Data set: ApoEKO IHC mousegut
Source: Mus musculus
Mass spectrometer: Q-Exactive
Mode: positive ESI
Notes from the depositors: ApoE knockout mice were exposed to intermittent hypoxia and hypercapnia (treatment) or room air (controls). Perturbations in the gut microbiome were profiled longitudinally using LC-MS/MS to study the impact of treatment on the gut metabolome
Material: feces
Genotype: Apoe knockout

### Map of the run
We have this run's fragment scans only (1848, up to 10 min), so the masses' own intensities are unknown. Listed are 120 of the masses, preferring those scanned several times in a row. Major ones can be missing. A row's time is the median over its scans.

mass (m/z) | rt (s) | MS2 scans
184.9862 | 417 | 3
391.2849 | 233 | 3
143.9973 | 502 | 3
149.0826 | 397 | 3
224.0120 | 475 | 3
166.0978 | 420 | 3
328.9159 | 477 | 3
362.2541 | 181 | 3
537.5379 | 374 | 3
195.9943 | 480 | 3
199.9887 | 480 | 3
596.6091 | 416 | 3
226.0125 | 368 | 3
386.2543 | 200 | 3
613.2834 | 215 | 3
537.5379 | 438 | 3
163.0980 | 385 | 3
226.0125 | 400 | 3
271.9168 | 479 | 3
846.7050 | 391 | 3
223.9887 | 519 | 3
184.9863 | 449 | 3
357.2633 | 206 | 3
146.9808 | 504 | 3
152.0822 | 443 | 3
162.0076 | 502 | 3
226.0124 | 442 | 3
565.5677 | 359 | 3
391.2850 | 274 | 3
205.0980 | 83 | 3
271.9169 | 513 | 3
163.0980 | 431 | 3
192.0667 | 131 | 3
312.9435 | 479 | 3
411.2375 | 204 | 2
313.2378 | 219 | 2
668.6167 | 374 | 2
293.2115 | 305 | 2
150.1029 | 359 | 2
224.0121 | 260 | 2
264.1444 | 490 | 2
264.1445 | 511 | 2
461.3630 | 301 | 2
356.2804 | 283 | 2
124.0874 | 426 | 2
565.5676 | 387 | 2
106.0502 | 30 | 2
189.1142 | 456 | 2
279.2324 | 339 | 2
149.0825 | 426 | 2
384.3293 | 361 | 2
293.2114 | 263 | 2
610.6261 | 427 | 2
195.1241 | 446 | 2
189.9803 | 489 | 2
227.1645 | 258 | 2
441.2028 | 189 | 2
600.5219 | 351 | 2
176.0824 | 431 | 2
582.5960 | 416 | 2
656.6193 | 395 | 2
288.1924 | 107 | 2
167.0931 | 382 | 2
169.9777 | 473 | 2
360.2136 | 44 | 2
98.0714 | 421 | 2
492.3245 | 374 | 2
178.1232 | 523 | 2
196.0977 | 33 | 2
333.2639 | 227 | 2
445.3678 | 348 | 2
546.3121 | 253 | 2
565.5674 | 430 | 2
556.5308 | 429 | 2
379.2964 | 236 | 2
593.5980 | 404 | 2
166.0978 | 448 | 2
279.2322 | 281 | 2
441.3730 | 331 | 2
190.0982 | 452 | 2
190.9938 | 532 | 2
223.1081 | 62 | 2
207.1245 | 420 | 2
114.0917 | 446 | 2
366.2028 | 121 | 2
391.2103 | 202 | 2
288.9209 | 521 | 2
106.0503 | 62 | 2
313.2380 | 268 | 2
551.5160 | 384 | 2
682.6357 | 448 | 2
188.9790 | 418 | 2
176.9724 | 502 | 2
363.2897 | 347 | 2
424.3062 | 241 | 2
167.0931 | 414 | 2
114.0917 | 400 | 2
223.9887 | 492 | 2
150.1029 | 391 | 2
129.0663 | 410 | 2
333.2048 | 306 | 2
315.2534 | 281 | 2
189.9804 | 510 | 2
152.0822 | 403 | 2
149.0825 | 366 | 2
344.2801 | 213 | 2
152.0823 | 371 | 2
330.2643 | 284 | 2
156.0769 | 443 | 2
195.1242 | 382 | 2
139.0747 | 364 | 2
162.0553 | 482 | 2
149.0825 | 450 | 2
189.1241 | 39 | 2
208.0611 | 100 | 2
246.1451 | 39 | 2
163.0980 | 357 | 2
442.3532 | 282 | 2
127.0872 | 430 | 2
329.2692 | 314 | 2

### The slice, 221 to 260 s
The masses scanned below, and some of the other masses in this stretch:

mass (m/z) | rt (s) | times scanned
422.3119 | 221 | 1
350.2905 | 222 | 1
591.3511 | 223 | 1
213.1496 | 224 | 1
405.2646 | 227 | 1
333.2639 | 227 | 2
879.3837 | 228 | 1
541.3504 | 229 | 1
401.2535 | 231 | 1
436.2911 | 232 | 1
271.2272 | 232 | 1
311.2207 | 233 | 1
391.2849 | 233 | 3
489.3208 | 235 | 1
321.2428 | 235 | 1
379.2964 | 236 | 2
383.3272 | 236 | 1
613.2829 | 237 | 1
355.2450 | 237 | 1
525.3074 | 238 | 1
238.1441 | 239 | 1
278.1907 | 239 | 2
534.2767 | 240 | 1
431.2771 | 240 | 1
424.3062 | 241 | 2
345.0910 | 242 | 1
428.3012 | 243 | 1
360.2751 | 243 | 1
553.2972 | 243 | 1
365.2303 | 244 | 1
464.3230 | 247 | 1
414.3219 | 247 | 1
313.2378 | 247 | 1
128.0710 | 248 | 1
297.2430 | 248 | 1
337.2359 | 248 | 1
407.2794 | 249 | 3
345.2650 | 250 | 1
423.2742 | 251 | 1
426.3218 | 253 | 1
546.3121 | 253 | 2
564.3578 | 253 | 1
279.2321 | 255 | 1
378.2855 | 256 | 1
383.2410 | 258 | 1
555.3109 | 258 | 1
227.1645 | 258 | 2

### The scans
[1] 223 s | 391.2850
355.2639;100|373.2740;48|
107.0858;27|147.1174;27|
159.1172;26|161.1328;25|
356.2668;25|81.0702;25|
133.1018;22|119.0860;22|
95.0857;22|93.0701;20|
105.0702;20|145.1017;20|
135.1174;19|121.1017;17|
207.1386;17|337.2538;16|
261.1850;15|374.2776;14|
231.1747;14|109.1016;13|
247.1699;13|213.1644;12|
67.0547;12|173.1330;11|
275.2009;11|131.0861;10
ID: The ion is C24H39O4+. Class: Steroids and steroid derivatives.
Peak formulas, by exact mass: 67.0547: C5H7+; 81.0702: C6H9+; 93.0701: C7H9+; 95.0857: C7H11+; 105.0702: C8H9+; 107.0858: C8H11+; 109.1016: C8H13+; 119.0860: C9H11+; 121.1017: C9H13+; 131.0861: C10H11+; 133.1018: C10H13+; 135.1174: C10H15+; 145.1017: C11H13+; 147.1174: C11H15+; 159.1172: C12H15+; 161.1328: C12H17+; 173.1330: C13H17+; 207.1386: C13H19O2+; 213.1644: C16H21+; 231.1747: C16H23O+; 247.1699: C16H23O2+; 261.1850: C17H25O2+; 275.2009: C18H27O2+; 337.2538: C24H33O+ (loss of 3 H2O); 355.2639: C24H35O2+ (loss of 2 H2O); 373.2740: C24H37O3+ (loss of H2O)

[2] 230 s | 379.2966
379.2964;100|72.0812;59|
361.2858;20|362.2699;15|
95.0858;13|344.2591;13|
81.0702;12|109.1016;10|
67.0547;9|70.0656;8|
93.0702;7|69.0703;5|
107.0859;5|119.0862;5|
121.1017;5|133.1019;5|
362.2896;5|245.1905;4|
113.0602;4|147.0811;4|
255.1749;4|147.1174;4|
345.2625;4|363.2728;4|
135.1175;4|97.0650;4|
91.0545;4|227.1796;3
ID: C22H39N2O3+; most likely C22H38N2O3 as [M+H]+. No structure assigned.
Peak formulas, by exact mass: 67.0547: C5H7+; 69.0703: C5H9+; 70.0656: C4H8N+; 72.0812: C4H10N+; 81.0702: C6H9+; 91.0545: C7H7+; 93.0702: C7H9+; 95.0858: C7H11+; 97.0650: C6H9O+; 107.0859: C8H11+; 109.1016: C8H13+; 113.0602: C6H9O2+; 119.0862: C9H11+; 121.1017: C9H13+; 133.1019: C10H13+; 135.1175: C10H15+; 147.0811: C10H11O+; 147.1174: C11H15+; 245.1905: C17H25O+; 344.2591: C22H34NO2+ (loss of H2O + NH3); 361.2858: C22H37N2O2+ (loss of H2O); 362.2699: C22H36NO3+ (loss of NH3); 379.2964: C22H39N2O3+ (precursor)

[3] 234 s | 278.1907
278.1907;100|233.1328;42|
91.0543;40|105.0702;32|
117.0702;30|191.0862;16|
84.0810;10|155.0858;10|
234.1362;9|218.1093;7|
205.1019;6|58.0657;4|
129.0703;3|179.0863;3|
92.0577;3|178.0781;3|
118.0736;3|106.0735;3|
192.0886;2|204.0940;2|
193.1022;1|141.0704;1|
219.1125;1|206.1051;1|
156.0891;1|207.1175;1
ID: Level 2: Amitriptyline | C20H23N | [M+H]+ | CN(C)CCC=C1c2ccccc2CCc2ccccc21.
Peak formulas, by exact mass: 58.0657: C3H8N+ dimethyliminium; 84.0810: C5H10N+; 91.0543: C7H7+ benzyl/tropylium; 105.0702: C8H9+; 117.0702: C9H9+; 129.0703: C10H9+; 141.0704: C11H9+; 155.0858: C12H11+; 179.0863: C14H11+ (loss of C6H13N); 191.0862: C15H11+ (loss of C5H13N); 193.1022: C15H13+ (loss of C5H11N); 205.1019: C16H13+ from *C=C1c2ccccc2CCc2ccccc21; 207.1175: C16H15+ from *C=C1c2ccccc2CCc2ccccc21; 218.1093: C17H14+•; 233.1328: C18H17+ (loss of C2H7N); 278.1907: C20H24N+ (precursor)

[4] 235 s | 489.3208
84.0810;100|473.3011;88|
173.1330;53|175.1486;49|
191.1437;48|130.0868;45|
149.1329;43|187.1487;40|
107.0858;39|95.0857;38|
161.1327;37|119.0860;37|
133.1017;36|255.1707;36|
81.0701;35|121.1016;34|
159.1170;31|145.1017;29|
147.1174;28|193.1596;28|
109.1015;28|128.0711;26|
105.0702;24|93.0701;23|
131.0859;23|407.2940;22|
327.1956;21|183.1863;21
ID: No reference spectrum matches. No confident formula. Small ions: 173.1330 C13H17+, 161.1327 C12H17+, 159.1170 C12H15+, 149.1329 C11H17+, 147.1174 C11H15+, 145.1017 C11H13+, 133.1017 C10H13+, 131.0859 C10H11+, 130.0868 C6H12NO2+, 128.0711 C6H10NO2+, 121.1016 C9H13+, 119.0860 C9H11+, 109.1015 C8H13+, 107.0858 C8H11+, 105.0702 C8H9+, 95.0857 C7H11+, 93.0701 C7H9+, 84.0810 C5H10N+, 81.0701 C6H9+. Possible markers: 84.0810 (lysine or pipecolate immonium).

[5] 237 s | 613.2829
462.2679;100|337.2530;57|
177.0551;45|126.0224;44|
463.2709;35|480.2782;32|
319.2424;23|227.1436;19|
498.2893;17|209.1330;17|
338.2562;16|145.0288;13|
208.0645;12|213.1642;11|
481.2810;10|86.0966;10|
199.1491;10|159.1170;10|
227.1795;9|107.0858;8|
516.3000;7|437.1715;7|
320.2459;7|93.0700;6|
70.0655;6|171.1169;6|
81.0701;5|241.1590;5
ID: C26H49N2O10S2+; most likely C26H45NO10S2 as [M+NH4]+. No structure assigned. Class: Steroids and steroid derivatives.
Possible structures for C26H45NO10S2 [M+NH4]+ (probability): 3-Sulfocholyltaurine, CC(CCC(=O)NCCS(=O)(=O)O)C1CCC2C3C(O)CC4CC(OS(=O)(=O)O)CCC4(C)C3CC(O)C12C 11%; none of these 89%
Peak formulas, by exact mass: 70.0655: C4H8N+; 81.0701: C6H9+; 86.0966: C5H12N+; 93.0700: C7H9+; 107.0858: C8H11+; 126.0224: C2H8NO3S+; 145.0288: C9H5O2+; 159.1170: C12H15+; 171.1169: C13H15+; 177.0551: C10H9O3+; 199.1491: C15H19+; 208.0645: C7H14NO4S+; 213.1642: C16H21+; 227.1436: C16H19O+; 227.1795: C17H23+; 241.1590: C17H21O+; 516.3000: C26H46NO7S+ (loss of H3NO3S)

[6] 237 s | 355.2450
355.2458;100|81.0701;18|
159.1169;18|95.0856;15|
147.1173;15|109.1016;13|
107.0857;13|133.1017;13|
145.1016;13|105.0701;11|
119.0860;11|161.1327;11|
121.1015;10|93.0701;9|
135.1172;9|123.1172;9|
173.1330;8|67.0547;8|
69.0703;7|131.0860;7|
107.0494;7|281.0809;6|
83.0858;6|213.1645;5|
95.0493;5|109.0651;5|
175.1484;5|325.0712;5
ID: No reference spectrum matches. No confident formula. Small ions: 173.1330 C13H17+, 161.1327 C12H17+, 159.1169 C12H15+, 147.1173 C11H15+, 145.1016 C11H13+, 135.1172 C10H15+, 133.1017 C10H13+, 131.0860 C10H11+, 123.1172 C9H15+, 121.1015 C9H13+, 119.0860 C9H11+, 109.1016 C8H13+, 109.0651 C7H9O+, 107.0857 C8H11+, 107.0494 C7H7O+, 105.0701 C8H9+, 95.0856 C7H11+, 95.0493 C6H7O+, 93.0701 C7H9+, 83.0858 C6H11+, 81.0701 C6H9+, 69.0703 C5H9+, 67.0547 C5H7+.

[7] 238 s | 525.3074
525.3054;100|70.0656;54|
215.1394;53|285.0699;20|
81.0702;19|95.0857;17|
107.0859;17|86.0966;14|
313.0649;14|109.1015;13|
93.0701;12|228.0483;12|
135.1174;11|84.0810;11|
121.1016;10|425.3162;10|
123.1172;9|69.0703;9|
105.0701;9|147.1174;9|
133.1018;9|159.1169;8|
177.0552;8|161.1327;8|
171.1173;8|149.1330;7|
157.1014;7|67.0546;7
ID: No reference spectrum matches. Candidate ion formulas, none certain: C29H41N4O5+, score 0.12. Small ions: 171.1173 C13H15+, 161.1327 C12H17+, 159.1169 C12H15+, 157.1014 C12H13+, 149.1330 C11H17+, 147.1174 C11H15+, 135.1174 C10H15+, 133.1018 C10H13+, 123.1172 C9H15+, 121.1016 C9H13+, 109.1015 C8H13+, 107.0859 C8H11+, 105.0701 C8H9+, 95.0857 C7H11+, 93.0701 C7H9+, 86.0966 C5H12N+, 84.0810 C5H10N+, 81.0702 C6H9+, 70.0656 C4H8N+, 69.0703 C5H9+, 67.0546 C5H7+. Possible markers: 84.0810 (lysine or pipecolate immonium), 70.0656 (proline immonium).

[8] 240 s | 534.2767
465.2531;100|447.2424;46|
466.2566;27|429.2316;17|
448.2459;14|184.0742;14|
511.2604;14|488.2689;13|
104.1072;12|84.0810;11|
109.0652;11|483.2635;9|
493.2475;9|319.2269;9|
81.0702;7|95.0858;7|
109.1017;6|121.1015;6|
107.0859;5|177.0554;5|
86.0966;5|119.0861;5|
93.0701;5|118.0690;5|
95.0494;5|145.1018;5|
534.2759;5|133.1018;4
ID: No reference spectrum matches. No confident formula. Small ions: 121.1015 C9H13+, 119.0861 C9H11+, 109.1017 C8H13+, 109.0652 C7H9O+, 107.0859 C8H11+, 104.1072 C5H14NO+, 95.0858 C7H11+, 86.0966 C5H12N+, 84.0810 C5H10N+, 81.0702 C6H9+.

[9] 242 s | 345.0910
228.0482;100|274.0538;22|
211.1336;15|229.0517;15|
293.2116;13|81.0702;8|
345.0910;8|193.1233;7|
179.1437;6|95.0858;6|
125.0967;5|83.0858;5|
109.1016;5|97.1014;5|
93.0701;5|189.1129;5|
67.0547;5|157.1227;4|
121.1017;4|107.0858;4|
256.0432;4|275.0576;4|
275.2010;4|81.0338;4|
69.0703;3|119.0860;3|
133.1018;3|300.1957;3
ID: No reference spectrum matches. Candidate ion formulas, none certain: C17H17N2O4S+, score 0.62. If right, neutral C17H16N2O4S, [M+H]+. Under C17H17N2O4S+: fragment formulas: 274.0538 C14H12NO3S+, 256.0432 C14H10NO2S+, 228.0482 C13H10NOS+, 121.1017 C9H13+, 107.0858 C8H11+, 95.0858 C7H11+, 93.0701 C7H9+, 83.0858 C6H11+, 81.0702 C6H9+, 67.0547 C5H7+.

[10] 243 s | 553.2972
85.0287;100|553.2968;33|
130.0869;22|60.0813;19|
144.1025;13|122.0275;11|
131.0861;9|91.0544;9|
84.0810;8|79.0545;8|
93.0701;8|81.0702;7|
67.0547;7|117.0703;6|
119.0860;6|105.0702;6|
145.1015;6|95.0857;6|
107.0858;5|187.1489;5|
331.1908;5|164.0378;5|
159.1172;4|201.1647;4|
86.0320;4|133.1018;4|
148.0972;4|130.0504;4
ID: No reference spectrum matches. No confident formula. Small ions: 145.1015 C11H13+, 144.1025 C7H14NO2+, 131.0861 C10H11+, 130.0869 C6H12NO2+, 119.0860 C9H11+, 117.0703 C9H9+, 105.0702 C8H9+, 95.0857 C7H11+, 93.0701 C7H9+, 91.0544 C7H7+, 85.0287 C4H5O2+, 84.0810 C5H10N+, 81.0702 C6H9+, 79.0545 C6H7+, 67.0547 C5H7+, 60.0813 C3H10N+. Possible markers: 85.0287 (the acylcarnitine marker).

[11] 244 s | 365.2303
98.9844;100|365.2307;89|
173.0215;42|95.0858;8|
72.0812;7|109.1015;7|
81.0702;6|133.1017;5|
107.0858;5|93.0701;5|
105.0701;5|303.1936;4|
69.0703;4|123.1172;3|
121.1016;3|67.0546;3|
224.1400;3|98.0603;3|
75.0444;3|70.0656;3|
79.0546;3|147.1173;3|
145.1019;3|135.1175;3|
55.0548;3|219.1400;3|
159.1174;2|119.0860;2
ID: Best ion formula, uncertain: C19H34NaO5+.
Peak formulas, by exact mass: 81.0702: C6H9+; 93.0701: C7H9+; 95.0858: C7H11+; 105.0701: C8H9+; 107.0858: C8H11+; 109.1015: C8H13+; 133.1017: C10H13+; 303.1936: C17H28NaO3+ (loss of C2H6O2); 365.2307: C19H34NaO5+ (precursor)

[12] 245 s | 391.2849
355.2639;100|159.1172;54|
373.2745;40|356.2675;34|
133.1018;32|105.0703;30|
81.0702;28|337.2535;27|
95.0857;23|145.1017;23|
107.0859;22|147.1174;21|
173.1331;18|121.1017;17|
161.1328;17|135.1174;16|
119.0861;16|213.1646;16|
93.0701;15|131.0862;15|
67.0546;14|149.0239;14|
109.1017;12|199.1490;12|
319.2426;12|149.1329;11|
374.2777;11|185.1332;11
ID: C24H40O5, seen as [M+H-H2O]+. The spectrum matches cholic acid, CC(CCC(=O)O)C1CCC2C3C(O)CC4CC(O)CCC4(C)C3CC(O)C12C (MSI level 2). The isomer Muricholic acid (CC(CCC(=O)O)C1CCC2C3C(O)C(O)C4CC(O)CCC4(C)C3CCC12C) fits about as well.
Peak formulas, by exact mass: 67.0546: C5H7+; 81.0702: C6H9+; 93.0701: C7H9+; 95.0857: C7H11+; 105.0703: C8H9+; 107.0859: C8H11+; 109.1017: C8H13+; 119.0861: C9H11+; 121.1017: C9H13+; 131.0862: C10H11+; 133.1018: C10H13+; 135.1174: C10H15+; 145.1017: C11H13+; 147.1174: C11H15+; 149.1329: C11H17+; 159.1172: C12H15+; 161.1328: C12H17+; 173.1331: C13H17+; 185.1332: C14H17+; 199.1490: C15H19+; 213.1646: C16H21+; 337.2535: C24H33O+ (loss of 3 H2O); 355.2639: C24H35O2+ (loss of 2 H2O); 373.2745: C24H37O3+ (loss of H2O)

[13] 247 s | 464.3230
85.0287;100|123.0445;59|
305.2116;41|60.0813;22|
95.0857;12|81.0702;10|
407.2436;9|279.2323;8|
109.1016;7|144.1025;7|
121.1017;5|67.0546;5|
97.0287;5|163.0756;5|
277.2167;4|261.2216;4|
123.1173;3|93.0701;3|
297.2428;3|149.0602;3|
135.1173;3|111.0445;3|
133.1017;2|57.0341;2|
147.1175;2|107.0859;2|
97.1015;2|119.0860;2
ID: The ion is C23H46NO8+. A better scan would help confirm this.
Peak formulas, by exact mass: 67.0546: C5H7+; 81.0702: C6H9+; 85.0287: C4H5O2+; 95.0857: C7H11+; 97.0287: C5H5O2+; 109.1016: C8H13+; 121.1017: C9H13+; 123.0445: C7H7O2+; 163.0756: C10H11O2+

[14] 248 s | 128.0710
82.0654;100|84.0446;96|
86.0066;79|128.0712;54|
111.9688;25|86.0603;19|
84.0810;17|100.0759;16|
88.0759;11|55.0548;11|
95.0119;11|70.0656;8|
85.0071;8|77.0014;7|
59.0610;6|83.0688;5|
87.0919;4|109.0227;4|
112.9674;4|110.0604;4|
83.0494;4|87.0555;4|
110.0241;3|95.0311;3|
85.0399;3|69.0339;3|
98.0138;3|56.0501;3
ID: The ion is C6H10NO2+.
Peak formulas, by exact mass: 55.0548: C4H7+ (loss of C2H3NO2); 70.0656: C4H8N+ (loss of C2H2O2); 82.0654: C5H8N+ (loss of CH2O2); 84.0446: C4H6NO+ (loss of C2H4O); 84.0810: C5H10N+ (loss of CO2); 86.0603: C4H8NO+ (loss of C2H2O); 100.0759: C5H10NO+ (loss of CO); 110.0604: C6H8NO+ (loss of H2O); 128.0712: C6H10NO2+ (precursor)

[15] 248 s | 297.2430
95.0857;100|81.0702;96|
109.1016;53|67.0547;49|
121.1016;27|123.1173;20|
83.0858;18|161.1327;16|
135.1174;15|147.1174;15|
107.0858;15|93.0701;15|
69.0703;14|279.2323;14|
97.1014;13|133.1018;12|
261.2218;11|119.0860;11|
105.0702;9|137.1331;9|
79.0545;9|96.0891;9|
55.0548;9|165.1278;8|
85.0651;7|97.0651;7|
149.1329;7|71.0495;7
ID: A weak lead: FA 18:1;O2, C18H34O4, [M+H-H2O]+.
Peak formulas, by exact mass: 55.0548: C4H7+; 67.0547: C5H7+; 69.0703: C5H9+; 71.0495: C4H7O+; 79.0545: C6H7+; 81.0702: C6H9+; 83.0858: C6H11+; 85.0651: C5H9O+; 93.0701: C7H9+; 95.0857: C7H11+; 97.0651: C6H9O+; 97.1014: C7H13+; 105.0702: C8H9+; 107.0858: C8H11+; 109.1016: C8H13+; 119.0860: C9H11+; 121.1016: C9H13+; 123.1173: C9H15+; 133.1018: C10H13+; 135.1174: C10H15+; 137.1331: C10H17+; 147.1174: C11H15+; 149.1329: C11H17+; 161.1327: C12H17+; 165.1278: C11H17O+; 261.2218: C18H29O+ (loss of 2 H2O); 279.2323: C18H31O2+ (loss of H2O)

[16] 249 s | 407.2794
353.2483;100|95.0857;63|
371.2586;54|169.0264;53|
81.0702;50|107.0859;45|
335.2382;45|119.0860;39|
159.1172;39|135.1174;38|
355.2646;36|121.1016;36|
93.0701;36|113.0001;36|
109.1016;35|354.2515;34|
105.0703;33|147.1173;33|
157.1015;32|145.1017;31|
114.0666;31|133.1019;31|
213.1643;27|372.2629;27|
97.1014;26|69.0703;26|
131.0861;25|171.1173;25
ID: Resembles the [M+H-H2O]+ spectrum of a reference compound (CC1CCC2(CO)C(C(=O)O)=CCCC2C1(C)CCC(CO)CCO, m/z 337.2373); the precursor differs by +C4H6O. Ion formula C24H39O5+. Treat the relationship as a lead only.
Peak formulas, by exact mass: 69.0703: C5H9+; 81.0702: C6H9+; 93.0701: C7H9+; 95.0857: C7H11+; 105.0703: C8H9+; 107.0859: C8H11+; 109.1016: C8H13+; 119.0860: C9H11+; 121.1016: C9H13+; 131.0861: C10H11+; 133.1019: C10H13+; 135.1174: C10H15+; 145.1017: C11H13+; 147.1173: C11H15+; 157.1015: C12H13+; 159.1172: C12H15+; 171.1173: C13H15+; 213.1643: C16H21+; 335.2382: C24H31O+; 353.2483: C24H33O2+ (loss of 3 H2O); 371.2586: C24H35O3+ (loss of 2 H2O)

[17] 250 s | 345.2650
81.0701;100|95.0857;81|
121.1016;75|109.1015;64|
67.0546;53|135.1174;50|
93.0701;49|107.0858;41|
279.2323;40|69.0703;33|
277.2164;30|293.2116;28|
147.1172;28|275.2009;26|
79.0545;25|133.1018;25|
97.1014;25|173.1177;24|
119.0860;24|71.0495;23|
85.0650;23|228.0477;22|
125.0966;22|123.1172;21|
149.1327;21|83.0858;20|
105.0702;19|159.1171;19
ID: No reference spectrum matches. No confident formula. Small ions: 173.1177 C9H17O3+, 135.1174 C10H15+, 133.1018 C10H13+, 125.0966 C8H13O+, 123.1172 C9H15+, 121.1016 C9H13+, 119.0860 C9H11+, 109.1015 C8H13+, 107.0858 C8H11+, 105.0702 C8H9+, 97.1014 C7H13+, 95.0857 C7H11+, 93.0701 C7H9+, 85.0650 C5H9O+, 83.0858 C6H11+, 81.0701 C6H9+, 79.0545 C6H7+, 71.0495 C4H7O+, 69.0703 C5H9+, 67.0546 C5H7+.

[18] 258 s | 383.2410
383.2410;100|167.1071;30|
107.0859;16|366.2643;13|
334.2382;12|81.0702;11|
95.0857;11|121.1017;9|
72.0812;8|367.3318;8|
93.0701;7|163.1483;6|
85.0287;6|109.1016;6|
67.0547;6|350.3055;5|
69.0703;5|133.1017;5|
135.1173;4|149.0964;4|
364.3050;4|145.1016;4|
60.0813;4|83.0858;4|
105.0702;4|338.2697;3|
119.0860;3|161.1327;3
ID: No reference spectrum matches. No confident formula. Small ions: 163.1483 C12H19+, 161.1327 C12H17+, 149.0964 C10H13O+, 145.1016 C11H13+, 135.1173 C10H15+, 133.1017 C10H13+, 121.1017 C9H13+, 119.0860 C9H11+, 109.1016 C8H13+, 107.0859 C8H11+, 105.0702 C8H9+, 95.0857 C7H11+, 93.0701 C7H9+, 85.0287 C4H5O2+, 83.0858 C6H11+, 81.0702 C6H9+, 72.0812 C4H10N+, 69.0703 C5H9+, 67.0547 C5H7+, 60.0813 C3H10N+. Possible markers: 85.0287 (the acylcarnitine marker).

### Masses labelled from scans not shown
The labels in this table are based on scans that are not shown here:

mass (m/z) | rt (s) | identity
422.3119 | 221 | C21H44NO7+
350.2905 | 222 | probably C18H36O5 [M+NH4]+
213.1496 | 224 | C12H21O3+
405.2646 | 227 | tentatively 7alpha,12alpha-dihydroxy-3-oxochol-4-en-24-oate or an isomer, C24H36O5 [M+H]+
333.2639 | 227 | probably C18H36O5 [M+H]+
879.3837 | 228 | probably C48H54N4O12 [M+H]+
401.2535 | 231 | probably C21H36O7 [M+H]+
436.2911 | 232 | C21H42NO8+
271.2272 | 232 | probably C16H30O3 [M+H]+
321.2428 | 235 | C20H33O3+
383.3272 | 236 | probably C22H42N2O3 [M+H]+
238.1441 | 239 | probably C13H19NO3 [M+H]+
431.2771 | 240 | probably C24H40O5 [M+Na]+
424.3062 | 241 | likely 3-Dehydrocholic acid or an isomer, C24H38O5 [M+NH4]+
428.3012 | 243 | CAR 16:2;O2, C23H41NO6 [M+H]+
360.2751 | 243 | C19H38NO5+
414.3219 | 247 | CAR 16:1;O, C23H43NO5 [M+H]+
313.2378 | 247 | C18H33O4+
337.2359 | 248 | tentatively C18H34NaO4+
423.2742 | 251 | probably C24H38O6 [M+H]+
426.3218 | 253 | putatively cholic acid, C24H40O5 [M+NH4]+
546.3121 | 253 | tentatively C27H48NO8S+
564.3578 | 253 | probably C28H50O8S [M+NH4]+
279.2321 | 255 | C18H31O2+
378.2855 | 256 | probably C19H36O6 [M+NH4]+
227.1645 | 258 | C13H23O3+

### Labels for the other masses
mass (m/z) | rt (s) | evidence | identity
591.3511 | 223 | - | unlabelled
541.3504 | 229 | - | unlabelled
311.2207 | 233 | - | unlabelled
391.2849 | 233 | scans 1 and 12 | putatively cholic acid or an isomer, C24H40O5 [M+H-H2O]+
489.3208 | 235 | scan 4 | unlabelled
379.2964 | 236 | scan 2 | probably C22H38N2O3 [M+H]+
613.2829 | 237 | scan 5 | probably C26H45NO10S2 [M+NH4]+
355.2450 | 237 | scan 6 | unlabelled
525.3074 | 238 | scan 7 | unlabelled
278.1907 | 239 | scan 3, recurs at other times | putatively Amitriptyline, C20H23N [M+H]+ (perhaps background, or a peak's tail)
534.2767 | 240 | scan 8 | unlabelled
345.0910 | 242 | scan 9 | unlabelled
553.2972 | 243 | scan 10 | unlabelled
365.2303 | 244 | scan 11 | tentatively C19H34NaO5+
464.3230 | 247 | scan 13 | probably C23H46NO8+
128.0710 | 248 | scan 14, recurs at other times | C6H10NO2+ (perhaps background, or a peak's tail)
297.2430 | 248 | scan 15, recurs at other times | tentatively FA 18:1;O2, C18H34O4 [M+H-H2O]+ (perhaps background, or a peak's tail)
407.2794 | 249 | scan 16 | C24H39O5+
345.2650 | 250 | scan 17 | unlabelled
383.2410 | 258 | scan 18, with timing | probably [M+Na]+ of the molecule that gives 378.2855 (C19H36O6)
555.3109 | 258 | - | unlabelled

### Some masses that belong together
- At 256 s, 2 masses probably come from one molecule, C19H36O6: 378.2855 [M+NH4]+ and 383.2410 [M+Na]+.